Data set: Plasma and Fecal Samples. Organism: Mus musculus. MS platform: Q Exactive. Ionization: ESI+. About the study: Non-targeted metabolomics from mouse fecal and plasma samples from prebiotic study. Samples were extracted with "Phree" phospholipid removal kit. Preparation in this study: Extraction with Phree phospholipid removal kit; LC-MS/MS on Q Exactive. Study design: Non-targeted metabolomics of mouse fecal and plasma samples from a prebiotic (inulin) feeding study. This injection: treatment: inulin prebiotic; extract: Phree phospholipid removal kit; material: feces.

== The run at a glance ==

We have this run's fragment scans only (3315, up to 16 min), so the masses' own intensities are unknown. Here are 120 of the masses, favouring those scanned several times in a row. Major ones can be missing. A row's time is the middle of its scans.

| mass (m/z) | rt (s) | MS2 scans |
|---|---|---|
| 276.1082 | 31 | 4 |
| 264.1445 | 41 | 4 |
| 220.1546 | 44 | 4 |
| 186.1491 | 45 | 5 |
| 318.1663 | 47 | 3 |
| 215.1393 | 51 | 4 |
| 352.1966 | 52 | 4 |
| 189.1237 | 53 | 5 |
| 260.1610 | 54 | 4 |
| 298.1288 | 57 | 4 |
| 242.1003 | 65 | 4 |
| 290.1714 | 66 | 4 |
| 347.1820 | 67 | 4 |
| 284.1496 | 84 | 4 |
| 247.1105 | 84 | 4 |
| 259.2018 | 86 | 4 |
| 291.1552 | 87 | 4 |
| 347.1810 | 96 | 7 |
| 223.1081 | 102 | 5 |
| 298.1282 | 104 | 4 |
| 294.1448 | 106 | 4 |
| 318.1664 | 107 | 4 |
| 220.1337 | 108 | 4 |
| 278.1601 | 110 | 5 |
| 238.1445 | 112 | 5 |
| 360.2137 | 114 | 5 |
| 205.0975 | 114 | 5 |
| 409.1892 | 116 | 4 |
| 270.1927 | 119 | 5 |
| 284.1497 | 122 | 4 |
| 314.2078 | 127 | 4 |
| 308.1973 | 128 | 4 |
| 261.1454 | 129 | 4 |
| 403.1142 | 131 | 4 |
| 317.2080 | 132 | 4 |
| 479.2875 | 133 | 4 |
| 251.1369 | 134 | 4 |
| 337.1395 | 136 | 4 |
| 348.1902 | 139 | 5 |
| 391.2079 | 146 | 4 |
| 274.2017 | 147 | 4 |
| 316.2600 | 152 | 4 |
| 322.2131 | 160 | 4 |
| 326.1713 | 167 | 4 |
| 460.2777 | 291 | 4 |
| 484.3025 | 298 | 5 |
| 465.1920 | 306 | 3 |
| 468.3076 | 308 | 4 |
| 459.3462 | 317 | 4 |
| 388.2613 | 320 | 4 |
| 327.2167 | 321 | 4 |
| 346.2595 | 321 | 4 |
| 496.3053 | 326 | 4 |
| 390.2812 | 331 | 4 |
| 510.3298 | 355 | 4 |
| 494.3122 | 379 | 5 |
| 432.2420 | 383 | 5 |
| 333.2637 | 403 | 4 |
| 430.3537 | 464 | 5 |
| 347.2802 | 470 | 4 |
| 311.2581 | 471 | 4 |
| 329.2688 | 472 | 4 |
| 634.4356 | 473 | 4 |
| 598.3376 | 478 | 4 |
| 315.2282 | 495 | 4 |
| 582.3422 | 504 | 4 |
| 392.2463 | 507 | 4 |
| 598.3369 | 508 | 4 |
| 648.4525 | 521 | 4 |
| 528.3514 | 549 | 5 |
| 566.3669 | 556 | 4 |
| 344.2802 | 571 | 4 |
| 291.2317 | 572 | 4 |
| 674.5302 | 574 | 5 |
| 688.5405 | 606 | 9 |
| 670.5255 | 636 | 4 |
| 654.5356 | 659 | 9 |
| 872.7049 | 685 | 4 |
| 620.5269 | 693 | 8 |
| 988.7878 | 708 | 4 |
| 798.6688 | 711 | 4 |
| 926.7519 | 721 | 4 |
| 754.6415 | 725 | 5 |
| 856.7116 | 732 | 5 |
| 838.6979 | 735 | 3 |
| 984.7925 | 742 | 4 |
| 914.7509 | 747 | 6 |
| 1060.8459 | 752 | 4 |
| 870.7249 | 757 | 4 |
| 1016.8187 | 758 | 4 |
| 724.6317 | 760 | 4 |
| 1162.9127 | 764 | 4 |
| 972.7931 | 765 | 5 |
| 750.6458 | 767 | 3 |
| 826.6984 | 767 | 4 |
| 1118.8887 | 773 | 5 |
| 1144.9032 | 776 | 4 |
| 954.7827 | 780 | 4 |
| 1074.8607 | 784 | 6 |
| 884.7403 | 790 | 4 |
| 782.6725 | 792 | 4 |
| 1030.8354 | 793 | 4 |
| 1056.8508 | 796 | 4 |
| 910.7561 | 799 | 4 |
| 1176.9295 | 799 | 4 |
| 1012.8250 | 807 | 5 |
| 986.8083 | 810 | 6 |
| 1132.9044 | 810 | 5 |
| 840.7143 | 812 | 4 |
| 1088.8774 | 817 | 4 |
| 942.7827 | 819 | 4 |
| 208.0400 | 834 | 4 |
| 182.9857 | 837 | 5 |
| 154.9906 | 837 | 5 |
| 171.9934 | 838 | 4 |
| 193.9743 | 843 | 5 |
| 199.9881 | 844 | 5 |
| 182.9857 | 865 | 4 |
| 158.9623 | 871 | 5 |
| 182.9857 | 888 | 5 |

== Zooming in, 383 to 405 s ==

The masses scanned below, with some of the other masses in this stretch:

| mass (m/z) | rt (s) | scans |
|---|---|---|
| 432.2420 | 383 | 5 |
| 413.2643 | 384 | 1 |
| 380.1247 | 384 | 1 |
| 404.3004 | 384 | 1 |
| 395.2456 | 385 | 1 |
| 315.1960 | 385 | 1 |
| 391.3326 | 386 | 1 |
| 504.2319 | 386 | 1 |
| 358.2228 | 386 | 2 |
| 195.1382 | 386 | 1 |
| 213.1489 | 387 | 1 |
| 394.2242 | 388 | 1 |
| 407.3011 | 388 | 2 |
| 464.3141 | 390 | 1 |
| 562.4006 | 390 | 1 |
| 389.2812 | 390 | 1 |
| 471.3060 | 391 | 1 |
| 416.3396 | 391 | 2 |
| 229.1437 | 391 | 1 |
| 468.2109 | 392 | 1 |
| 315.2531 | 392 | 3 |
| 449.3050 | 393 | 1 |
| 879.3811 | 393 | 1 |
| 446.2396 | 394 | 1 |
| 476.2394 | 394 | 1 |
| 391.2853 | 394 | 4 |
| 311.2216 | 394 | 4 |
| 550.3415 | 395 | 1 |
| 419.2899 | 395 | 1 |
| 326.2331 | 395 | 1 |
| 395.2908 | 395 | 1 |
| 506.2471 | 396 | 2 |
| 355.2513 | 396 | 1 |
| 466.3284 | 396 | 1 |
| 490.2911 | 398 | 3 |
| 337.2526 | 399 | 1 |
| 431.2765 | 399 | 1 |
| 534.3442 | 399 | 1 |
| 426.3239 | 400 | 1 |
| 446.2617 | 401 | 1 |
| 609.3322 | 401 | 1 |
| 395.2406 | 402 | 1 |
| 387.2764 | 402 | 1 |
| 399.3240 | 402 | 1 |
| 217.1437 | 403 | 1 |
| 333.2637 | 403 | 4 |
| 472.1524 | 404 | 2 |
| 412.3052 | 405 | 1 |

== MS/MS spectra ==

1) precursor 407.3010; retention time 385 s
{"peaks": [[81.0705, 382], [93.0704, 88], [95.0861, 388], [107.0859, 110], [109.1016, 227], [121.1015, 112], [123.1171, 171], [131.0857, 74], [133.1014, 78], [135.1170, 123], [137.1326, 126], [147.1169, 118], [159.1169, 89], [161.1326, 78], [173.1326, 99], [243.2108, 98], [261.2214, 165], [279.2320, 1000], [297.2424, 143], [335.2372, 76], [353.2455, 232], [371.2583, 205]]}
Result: Assigned ions: 279.2320 C18H31O2+, 109.1016 C8H13+, 95.0861 C7H11+, 81.0705 C6H9+. C21H43O7+; most likely C21H42O7 as [M+H]+. No structure assigned.

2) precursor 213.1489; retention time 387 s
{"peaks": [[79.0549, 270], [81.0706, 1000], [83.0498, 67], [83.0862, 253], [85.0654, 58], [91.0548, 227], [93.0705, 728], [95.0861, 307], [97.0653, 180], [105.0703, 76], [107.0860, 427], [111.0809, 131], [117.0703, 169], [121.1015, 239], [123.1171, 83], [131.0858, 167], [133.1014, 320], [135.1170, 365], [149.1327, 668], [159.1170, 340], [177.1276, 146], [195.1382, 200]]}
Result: Assigned ions: 93.0705 C7H9+, 81.0706 C6H9+. Ion formula C12H21O3+; adduct and structure open.

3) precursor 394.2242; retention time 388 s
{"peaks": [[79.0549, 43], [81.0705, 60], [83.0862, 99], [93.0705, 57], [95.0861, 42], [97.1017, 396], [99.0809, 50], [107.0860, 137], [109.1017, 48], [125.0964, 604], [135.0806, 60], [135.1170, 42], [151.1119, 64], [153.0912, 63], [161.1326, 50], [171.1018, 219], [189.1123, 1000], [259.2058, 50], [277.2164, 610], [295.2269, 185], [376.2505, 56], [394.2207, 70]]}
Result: Low-mass fragments fit 171.1018 C9H15O3+, 125.0964 C8H13O+, 107.0860 C8H11+, 97.1017 C7H13+, 83.0862 C6H11+. Formula candidates: C21H32NO6+ 0.38. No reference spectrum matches.

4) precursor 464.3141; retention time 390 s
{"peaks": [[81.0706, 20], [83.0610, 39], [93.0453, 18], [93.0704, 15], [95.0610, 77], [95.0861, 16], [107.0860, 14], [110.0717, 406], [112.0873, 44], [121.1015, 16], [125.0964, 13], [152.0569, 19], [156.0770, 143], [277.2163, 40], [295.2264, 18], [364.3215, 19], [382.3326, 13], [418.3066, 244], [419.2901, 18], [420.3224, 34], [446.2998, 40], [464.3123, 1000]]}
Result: Ion formula probably C25H42N3O5+. A better scan would help confirm this.

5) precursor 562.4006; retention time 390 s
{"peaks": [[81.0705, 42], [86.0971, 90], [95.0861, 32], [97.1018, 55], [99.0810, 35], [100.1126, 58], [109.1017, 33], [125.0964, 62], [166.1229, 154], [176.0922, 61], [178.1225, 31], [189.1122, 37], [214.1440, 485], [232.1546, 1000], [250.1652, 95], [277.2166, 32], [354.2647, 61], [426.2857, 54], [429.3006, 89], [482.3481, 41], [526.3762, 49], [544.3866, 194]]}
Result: Low-mass fragments fit 166.1229 C10H16NO+, 125.0964 C8H13O+, 100.1126 C6H14N+, 97.1018 C7H13+, 86.0971 C5H12N+. No confident formula. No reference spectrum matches.

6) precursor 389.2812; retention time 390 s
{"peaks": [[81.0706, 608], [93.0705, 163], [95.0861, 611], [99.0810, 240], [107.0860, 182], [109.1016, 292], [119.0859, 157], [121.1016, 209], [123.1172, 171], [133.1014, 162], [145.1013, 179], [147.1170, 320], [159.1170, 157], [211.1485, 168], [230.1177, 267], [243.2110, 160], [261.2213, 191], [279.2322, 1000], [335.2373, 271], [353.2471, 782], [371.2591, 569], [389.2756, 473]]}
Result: Low-mass fragments fit 147.1170 C11H15+, 109.1016 C8H13+, 99.0810 C6H11O+, 95.0861 C7H11+, 81.0706 C6H9+. No confident formula. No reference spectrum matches.

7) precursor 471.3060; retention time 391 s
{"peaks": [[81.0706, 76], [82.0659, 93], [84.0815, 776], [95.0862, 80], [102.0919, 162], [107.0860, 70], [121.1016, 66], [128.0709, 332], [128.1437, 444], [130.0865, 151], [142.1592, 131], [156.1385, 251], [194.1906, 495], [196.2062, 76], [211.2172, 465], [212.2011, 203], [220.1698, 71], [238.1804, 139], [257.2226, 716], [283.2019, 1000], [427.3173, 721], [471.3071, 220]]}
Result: Mass differences fit CO2 to 427.3173. C24H43N2O7+; most likely C24H42N2O7 as [M+H]+. No structure assigned. A better scan would help confirm this.

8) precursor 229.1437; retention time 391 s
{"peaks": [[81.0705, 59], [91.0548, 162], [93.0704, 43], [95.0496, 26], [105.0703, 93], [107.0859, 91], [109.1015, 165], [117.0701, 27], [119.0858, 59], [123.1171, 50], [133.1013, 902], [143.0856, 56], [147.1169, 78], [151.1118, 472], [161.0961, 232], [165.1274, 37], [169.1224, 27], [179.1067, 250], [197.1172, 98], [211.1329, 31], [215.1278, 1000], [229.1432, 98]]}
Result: Fragments: 215.1278 C11H19O4+, 151.1118 C10H15O+, 133.1013 C10H13+. C12H21O4+; most likely C12H20O4 as [M+H]+. No structure assigned.

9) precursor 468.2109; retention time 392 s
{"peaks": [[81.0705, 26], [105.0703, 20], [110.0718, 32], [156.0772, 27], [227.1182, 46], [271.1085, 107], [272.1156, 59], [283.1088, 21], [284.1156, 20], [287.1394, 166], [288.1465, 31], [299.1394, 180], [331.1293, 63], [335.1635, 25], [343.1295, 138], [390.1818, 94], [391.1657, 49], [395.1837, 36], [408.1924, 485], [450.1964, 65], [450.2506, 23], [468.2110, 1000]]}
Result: Low-mass fragments fit 156.0772 C6H10N3O2+, 110.0718 C5H8N3+, 81.0705 C6H9+. Formula candidates: C23H31N3NaO6+ 0.27. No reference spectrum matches.

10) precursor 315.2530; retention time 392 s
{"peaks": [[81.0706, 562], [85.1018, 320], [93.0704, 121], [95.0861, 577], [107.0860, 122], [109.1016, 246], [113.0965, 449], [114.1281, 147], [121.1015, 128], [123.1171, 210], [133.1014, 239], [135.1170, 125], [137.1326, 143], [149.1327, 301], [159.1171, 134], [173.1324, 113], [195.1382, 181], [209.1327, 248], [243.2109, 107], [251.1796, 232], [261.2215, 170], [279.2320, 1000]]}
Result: Mass differences fit 2 H2O to 279.2320, 3 H2O to 261.2215. Peaks explained: 279.2320 C18H31O2+, 95.0861 C7H11+. C18H35O4+; most likely C18H34O4 as [M+H]+. No structure assigned.
Candidates for C18H34O4 [M+H]+, with the chance of each: 18-hydroxy-(9,10)-epoxy-octadecanoate, O=C(O)CCCCCCCC1OC1CCCCCCCCO: 0.10 | something else: 0.90

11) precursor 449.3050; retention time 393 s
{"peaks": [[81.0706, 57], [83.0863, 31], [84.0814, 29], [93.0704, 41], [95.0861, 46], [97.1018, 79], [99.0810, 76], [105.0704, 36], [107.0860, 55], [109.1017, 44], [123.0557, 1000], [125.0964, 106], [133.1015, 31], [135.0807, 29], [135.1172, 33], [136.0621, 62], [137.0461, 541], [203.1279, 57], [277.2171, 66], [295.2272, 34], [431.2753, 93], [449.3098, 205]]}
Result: Low-mass fragments fit 137.0461 C5H5N4O+, 125.0964 C8H13O+, 123.0557 C6H7N2O+, 99.0810 C6H11O+, 97.1018 C7H13+. No confident formula. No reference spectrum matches.

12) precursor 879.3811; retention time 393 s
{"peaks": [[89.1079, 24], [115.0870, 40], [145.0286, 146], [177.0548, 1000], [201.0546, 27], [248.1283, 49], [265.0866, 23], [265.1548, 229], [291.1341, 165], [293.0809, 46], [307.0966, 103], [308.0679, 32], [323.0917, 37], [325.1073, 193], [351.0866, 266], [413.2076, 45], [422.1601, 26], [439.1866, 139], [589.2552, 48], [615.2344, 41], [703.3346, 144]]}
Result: Fragments: 351.0866 C20H15O6+, 265.1548 C14H21N2O3+, 177.0548 C10H9O3+. C48H55N4O12+; most likely C48H54N4O12 as [M+H]+. No structure assigned.

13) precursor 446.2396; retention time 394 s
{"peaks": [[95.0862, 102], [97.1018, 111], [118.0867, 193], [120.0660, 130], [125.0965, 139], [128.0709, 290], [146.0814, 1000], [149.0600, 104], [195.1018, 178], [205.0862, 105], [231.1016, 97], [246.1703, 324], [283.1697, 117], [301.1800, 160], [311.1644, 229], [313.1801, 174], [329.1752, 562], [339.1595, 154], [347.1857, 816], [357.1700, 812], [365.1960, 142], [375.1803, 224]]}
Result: Formula candidates: C21H36NO9+ 0.79. Assuming C21H36NO9+: assigned product ions: 357.1700 C21H25O5+, 347.1857 C20H27O5+, 329.1752 C20H25O4+, 246.1703 C12H24NO4+. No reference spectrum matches.

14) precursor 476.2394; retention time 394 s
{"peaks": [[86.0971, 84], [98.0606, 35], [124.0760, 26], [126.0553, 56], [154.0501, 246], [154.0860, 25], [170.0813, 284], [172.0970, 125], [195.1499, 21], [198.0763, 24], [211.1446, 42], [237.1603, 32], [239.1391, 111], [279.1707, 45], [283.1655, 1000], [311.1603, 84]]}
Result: Low-mass fragments fit 154.0501 C7H8NO3+, 126.0553 C6H8NO2+, 86.0971 C5H12N+. Formula candidates: C24H34N3O7+ 0.41. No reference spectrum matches.

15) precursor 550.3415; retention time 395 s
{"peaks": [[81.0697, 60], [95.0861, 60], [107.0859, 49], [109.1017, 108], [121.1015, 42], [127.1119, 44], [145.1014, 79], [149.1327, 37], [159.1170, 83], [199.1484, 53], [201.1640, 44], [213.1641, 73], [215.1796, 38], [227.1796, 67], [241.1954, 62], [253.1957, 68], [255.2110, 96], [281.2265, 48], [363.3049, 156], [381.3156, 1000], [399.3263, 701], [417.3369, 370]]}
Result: Assigned ions: 255.2110 C19H27+, 253.1957 C19H25+, 213.1641 C16H21+, 159.1170 C12H15+, 145.1014 C11H13+, 109.1017 C8H13+. C27H52NO8S+; most likely C27H48O8S as [M+NH4]+. No structure assigned.

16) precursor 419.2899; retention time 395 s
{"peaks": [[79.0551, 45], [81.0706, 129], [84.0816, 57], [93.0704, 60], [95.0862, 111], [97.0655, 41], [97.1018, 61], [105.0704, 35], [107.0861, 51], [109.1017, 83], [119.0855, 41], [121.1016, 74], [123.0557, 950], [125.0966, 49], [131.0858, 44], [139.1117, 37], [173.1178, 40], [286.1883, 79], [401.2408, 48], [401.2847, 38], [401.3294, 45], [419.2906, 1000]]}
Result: Low-mass fragments fit 123.0557 C6H7N2O+, 121.1016 C9H13+, 109.1017 C8H13+, 95.0862 C7H11+, 81.0706 C6H9+. Formula candidates: C24H39N2O4+ 0.36. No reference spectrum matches.

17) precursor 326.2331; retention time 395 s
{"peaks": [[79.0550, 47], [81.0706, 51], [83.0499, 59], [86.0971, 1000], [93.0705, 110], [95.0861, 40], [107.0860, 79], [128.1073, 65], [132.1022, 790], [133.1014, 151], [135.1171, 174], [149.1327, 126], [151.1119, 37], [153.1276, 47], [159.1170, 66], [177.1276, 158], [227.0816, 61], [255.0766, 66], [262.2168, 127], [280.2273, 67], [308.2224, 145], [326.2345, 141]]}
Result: Assigned ions: 132.1022 C6H14NO2+, 86.0971 C5H12N+. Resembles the [M+H]+ spectrum of 3-hydroxylauroyl leucine (CCCCCCCCCC(O)CC(=O)NC(CC(C)C)C(=O)O, m/z 330.2639); the precursor differs by -H4. Formula C18H31NO4, [M+H]+. Probably four fewer hydrogens (two more double bonds or rings); the site is not known. The link is tentative.

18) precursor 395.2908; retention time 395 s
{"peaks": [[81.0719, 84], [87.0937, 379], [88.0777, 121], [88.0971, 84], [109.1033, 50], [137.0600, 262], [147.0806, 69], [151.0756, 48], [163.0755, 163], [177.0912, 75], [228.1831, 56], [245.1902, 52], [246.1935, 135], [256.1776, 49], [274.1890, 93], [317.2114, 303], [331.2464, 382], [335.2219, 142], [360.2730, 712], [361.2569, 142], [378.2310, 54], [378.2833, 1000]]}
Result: Ion formula C22H39N2O4+; adduct and structure open. A better scan would help confirm this. Some main peaks are unassigned, so the spectrum may be mixed.

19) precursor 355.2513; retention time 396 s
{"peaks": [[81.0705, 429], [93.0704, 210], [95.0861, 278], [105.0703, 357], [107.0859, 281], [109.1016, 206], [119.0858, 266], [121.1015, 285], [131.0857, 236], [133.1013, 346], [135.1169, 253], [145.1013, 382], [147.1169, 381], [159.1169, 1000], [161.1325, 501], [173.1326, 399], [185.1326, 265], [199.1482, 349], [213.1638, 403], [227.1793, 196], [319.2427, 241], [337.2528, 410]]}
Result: Low-mass fragments fit 161.1325 C12H17+, 147.1169 C11H15+, 145.1013 C11H13+, 105.0703 C8H9+, 81.0705 C6H9+. Formula candidates: C19H36N2O2P+ 0.42. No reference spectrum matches.

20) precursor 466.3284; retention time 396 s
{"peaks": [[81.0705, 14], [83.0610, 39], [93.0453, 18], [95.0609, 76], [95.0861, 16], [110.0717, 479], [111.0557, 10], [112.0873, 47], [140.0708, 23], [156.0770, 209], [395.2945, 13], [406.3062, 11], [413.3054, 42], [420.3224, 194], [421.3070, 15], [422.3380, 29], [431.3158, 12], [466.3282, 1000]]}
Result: Assigned product ions: 420.3224 C24H42N3O3+, 156.0770 C6H10N3O2+, 110.0717 C5H8N3+, 95.0609 C5H7N2+. Level 3: related to FA 18:1 amide of histidine, with +CH2O2 (+46.0055 Da). Formula C25H43N3O5, [M+H]+. The link is tentative.

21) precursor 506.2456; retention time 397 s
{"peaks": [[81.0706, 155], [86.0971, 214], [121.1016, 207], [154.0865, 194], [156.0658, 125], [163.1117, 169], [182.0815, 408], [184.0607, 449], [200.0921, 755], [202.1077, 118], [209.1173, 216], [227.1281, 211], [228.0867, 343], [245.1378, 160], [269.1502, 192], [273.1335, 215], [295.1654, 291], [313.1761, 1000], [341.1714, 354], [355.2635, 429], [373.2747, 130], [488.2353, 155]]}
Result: Mass differences fit H2O to 488.2353. Low-mass fragments fit 156.0658 C7H10NO3+, 154.0865 C8H12NO2+, 121.1016 C9H13+, 86.0971 C5H12N+, 81.0706 C6H9+. Often a marker: 86.0971 (leucine or isoleucine immonium); isomers are possible. No confident formula. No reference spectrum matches.

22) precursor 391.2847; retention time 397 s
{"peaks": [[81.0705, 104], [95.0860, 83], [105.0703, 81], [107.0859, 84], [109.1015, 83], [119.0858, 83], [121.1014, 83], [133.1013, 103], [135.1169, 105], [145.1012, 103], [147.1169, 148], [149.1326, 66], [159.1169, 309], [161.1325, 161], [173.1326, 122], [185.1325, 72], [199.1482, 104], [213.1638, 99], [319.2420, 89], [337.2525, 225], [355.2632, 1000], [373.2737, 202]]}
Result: Assigned ions: 355.2632 C24H35O2+, 337.2525 C24H33O+, 159.1169 C12H15+. C24H39O4+; most likely C24H38O4 as [M+H]+. No structure assigned.
Candidates for C24H38O4 [M+H]+, with the chance of each: CC(CCC(=O)O)C1CCC2C3CC(=O)C4CC(O)CCC4(C)C3CCC12C: 0.09 | 3beta,7beta-Dihydroxychol-5-en-24-oic Acid, CC(CCC(=O)O)C1CCC2C3C(O)C=C4CC(O)CCC4(C)C3CCC12C: 0.05 | something else: 0.86

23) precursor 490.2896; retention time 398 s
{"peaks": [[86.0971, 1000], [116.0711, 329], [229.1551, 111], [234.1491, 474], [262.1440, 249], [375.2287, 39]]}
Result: Assigned ions: 262.1440 C15H20NO3+, 234.1491 C14H20NO2+, 116.0711 C5H10NO2+, 86.0971 C5H12N+. C26H40N3O6+; most likely C26H39N3O6 as [M+H]+. No structure assigned.

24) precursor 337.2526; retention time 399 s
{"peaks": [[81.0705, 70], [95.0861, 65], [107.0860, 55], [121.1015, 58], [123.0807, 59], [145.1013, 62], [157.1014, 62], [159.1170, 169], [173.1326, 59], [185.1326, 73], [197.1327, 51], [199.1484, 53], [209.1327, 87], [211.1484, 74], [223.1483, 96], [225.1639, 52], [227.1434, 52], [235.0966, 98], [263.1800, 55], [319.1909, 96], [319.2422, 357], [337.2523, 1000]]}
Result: Peaks explained: 319.2422 C24H31+, 223.1483 C17H19+, 209.1327 C16H17+, 159.1170 C12H15+. Ion formula probably C24H33O+.

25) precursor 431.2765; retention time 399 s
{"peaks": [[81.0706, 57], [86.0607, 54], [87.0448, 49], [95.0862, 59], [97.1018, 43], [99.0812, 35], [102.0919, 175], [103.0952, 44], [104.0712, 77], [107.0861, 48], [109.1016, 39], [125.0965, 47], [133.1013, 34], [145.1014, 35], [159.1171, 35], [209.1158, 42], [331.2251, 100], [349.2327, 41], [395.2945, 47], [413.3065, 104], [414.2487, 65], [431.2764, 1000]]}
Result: C24H40NaO5+; most likely C24H40O5 as [M+Na]+. No structure assigned. A better scan would help confirm this.
Candidates for C24H40O5 [M+Na]+, with the chance of each: cholic acid, CC(CCC(=O)O)C1CCC2C3C(O)CC4CC(O)CCC4(C)C3CC(O)C12C: 0.18 | CC(C(=O)OCCO)C1CCC2C3C(O)CC4CC(O)CCC4(C)C3CCC12C: 0.04 | 3alpha,11beta,12beta-Trihydroxy-5beta-cholan-24-oic Acid, CC(CCC(=O)O)C1CCC2C3CCC4CC(O)CCC4(C)C3C(O)C(O)C12C: 0.03 | 6a,12a-Dihydroxylithocholic acid, CC(CCC(=O)O)C1CCC2C3CC(O)C4CC(O)CCC4(C)C3CC(O)C12C: 0.03 | 1,3,12-Trihydroxycholan-24-oic acid, CC(CCC(=O)O)C1CCC2C3CCC4CC(O)CC(O)C4(C)C3CC(O)C12C: 0.03 | something else: 0.69

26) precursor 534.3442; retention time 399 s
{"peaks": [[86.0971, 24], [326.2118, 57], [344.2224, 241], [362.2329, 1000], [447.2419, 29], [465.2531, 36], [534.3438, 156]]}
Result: Formula candidates: C30H48NO7+ 0.41. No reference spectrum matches.

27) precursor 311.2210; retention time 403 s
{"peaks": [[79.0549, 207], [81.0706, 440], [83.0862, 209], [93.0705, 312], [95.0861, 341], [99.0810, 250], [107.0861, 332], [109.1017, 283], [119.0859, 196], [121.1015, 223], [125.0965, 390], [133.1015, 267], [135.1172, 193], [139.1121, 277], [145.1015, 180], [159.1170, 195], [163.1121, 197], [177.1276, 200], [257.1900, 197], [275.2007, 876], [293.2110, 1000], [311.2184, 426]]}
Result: Fragments: 293.2110 C18H29O3+, 275.2007 C18H27O2+, 125.0965 C8H13O+, 81.0706 C6H9+. Ion formula C18H31O4+; adduct and structure open.

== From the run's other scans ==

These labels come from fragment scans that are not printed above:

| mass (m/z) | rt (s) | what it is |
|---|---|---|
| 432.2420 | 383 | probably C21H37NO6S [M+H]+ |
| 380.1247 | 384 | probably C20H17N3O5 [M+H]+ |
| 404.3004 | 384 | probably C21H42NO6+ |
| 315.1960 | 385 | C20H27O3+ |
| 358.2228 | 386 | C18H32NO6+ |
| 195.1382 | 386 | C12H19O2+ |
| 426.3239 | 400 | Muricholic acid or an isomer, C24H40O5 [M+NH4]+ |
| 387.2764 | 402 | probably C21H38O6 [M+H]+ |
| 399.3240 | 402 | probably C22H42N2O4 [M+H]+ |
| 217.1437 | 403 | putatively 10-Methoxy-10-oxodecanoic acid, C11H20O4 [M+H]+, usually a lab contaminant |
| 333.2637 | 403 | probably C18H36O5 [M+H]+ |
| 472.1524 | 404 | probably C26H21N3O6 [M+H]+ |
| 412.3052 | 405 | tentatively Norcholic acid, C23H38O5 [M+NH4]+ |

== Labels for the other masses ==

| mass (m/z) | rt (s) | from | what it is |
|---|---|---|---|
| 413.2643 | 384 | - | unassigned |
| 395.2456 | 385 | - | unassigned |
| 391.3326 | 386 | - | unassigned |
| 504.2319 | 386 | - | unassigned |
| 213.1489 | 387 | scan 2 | C12H21O3+ |
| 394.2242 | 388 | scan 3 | unassigned |
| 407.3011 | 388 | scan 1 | probably C21H42O7 [M+H]+ |
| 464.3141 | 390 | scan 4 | tentatively C25H42N3O5+ |
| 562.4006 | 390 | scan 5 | unassigned |
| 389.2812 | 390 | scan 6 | unassigned |
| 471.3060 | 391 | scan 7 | probably C24H42N2O7 [M+H]+ |
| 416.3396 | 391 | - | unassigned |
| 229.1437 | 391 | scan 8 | probably C12H20O4 [M+H]+ |
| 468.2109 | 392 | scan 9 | unassigned |
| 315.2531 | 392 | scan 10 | probably C18H34O4 [M+H]+ |
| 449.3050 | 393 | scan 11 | unassigned |
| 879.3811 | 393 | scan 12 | probably C48H54N4O12 [M+H]+ |
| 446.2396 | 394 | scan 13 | unassigned |
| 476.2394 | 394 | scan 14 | unassigned |
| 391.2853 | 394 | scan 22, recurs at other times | probably C24H38O4 [M+H]+ (perhaps background, or a peak's tail) |
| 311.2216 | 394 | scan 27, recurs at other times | C18H31O4+ (perhaps background, or a peak's tail) |
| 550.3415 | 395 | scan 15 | probably C27H48O8S [M+NH4]+ |
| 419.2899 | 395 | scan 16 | unassigned |
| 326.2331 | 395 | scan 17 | probably C18H31NO4 [M+H]+ |
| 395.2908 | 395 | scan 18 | probably C22H39N2O4+ (the spectrum may be mixed) |
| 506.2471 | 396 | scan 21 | unassigned |
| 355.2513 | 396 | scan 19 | unassigned |
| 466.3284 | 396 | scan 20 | probably C25H43N3O5 [M+H]+ |
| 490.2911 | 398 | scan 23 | probably C26H39N3O6 [M+H]+ |
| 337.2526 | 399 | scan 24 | tentatively C24H33O+ |
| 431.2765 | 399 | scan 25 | probably C24H40O5 [M+Na]+ |
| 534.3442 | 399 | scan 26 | unassigned |
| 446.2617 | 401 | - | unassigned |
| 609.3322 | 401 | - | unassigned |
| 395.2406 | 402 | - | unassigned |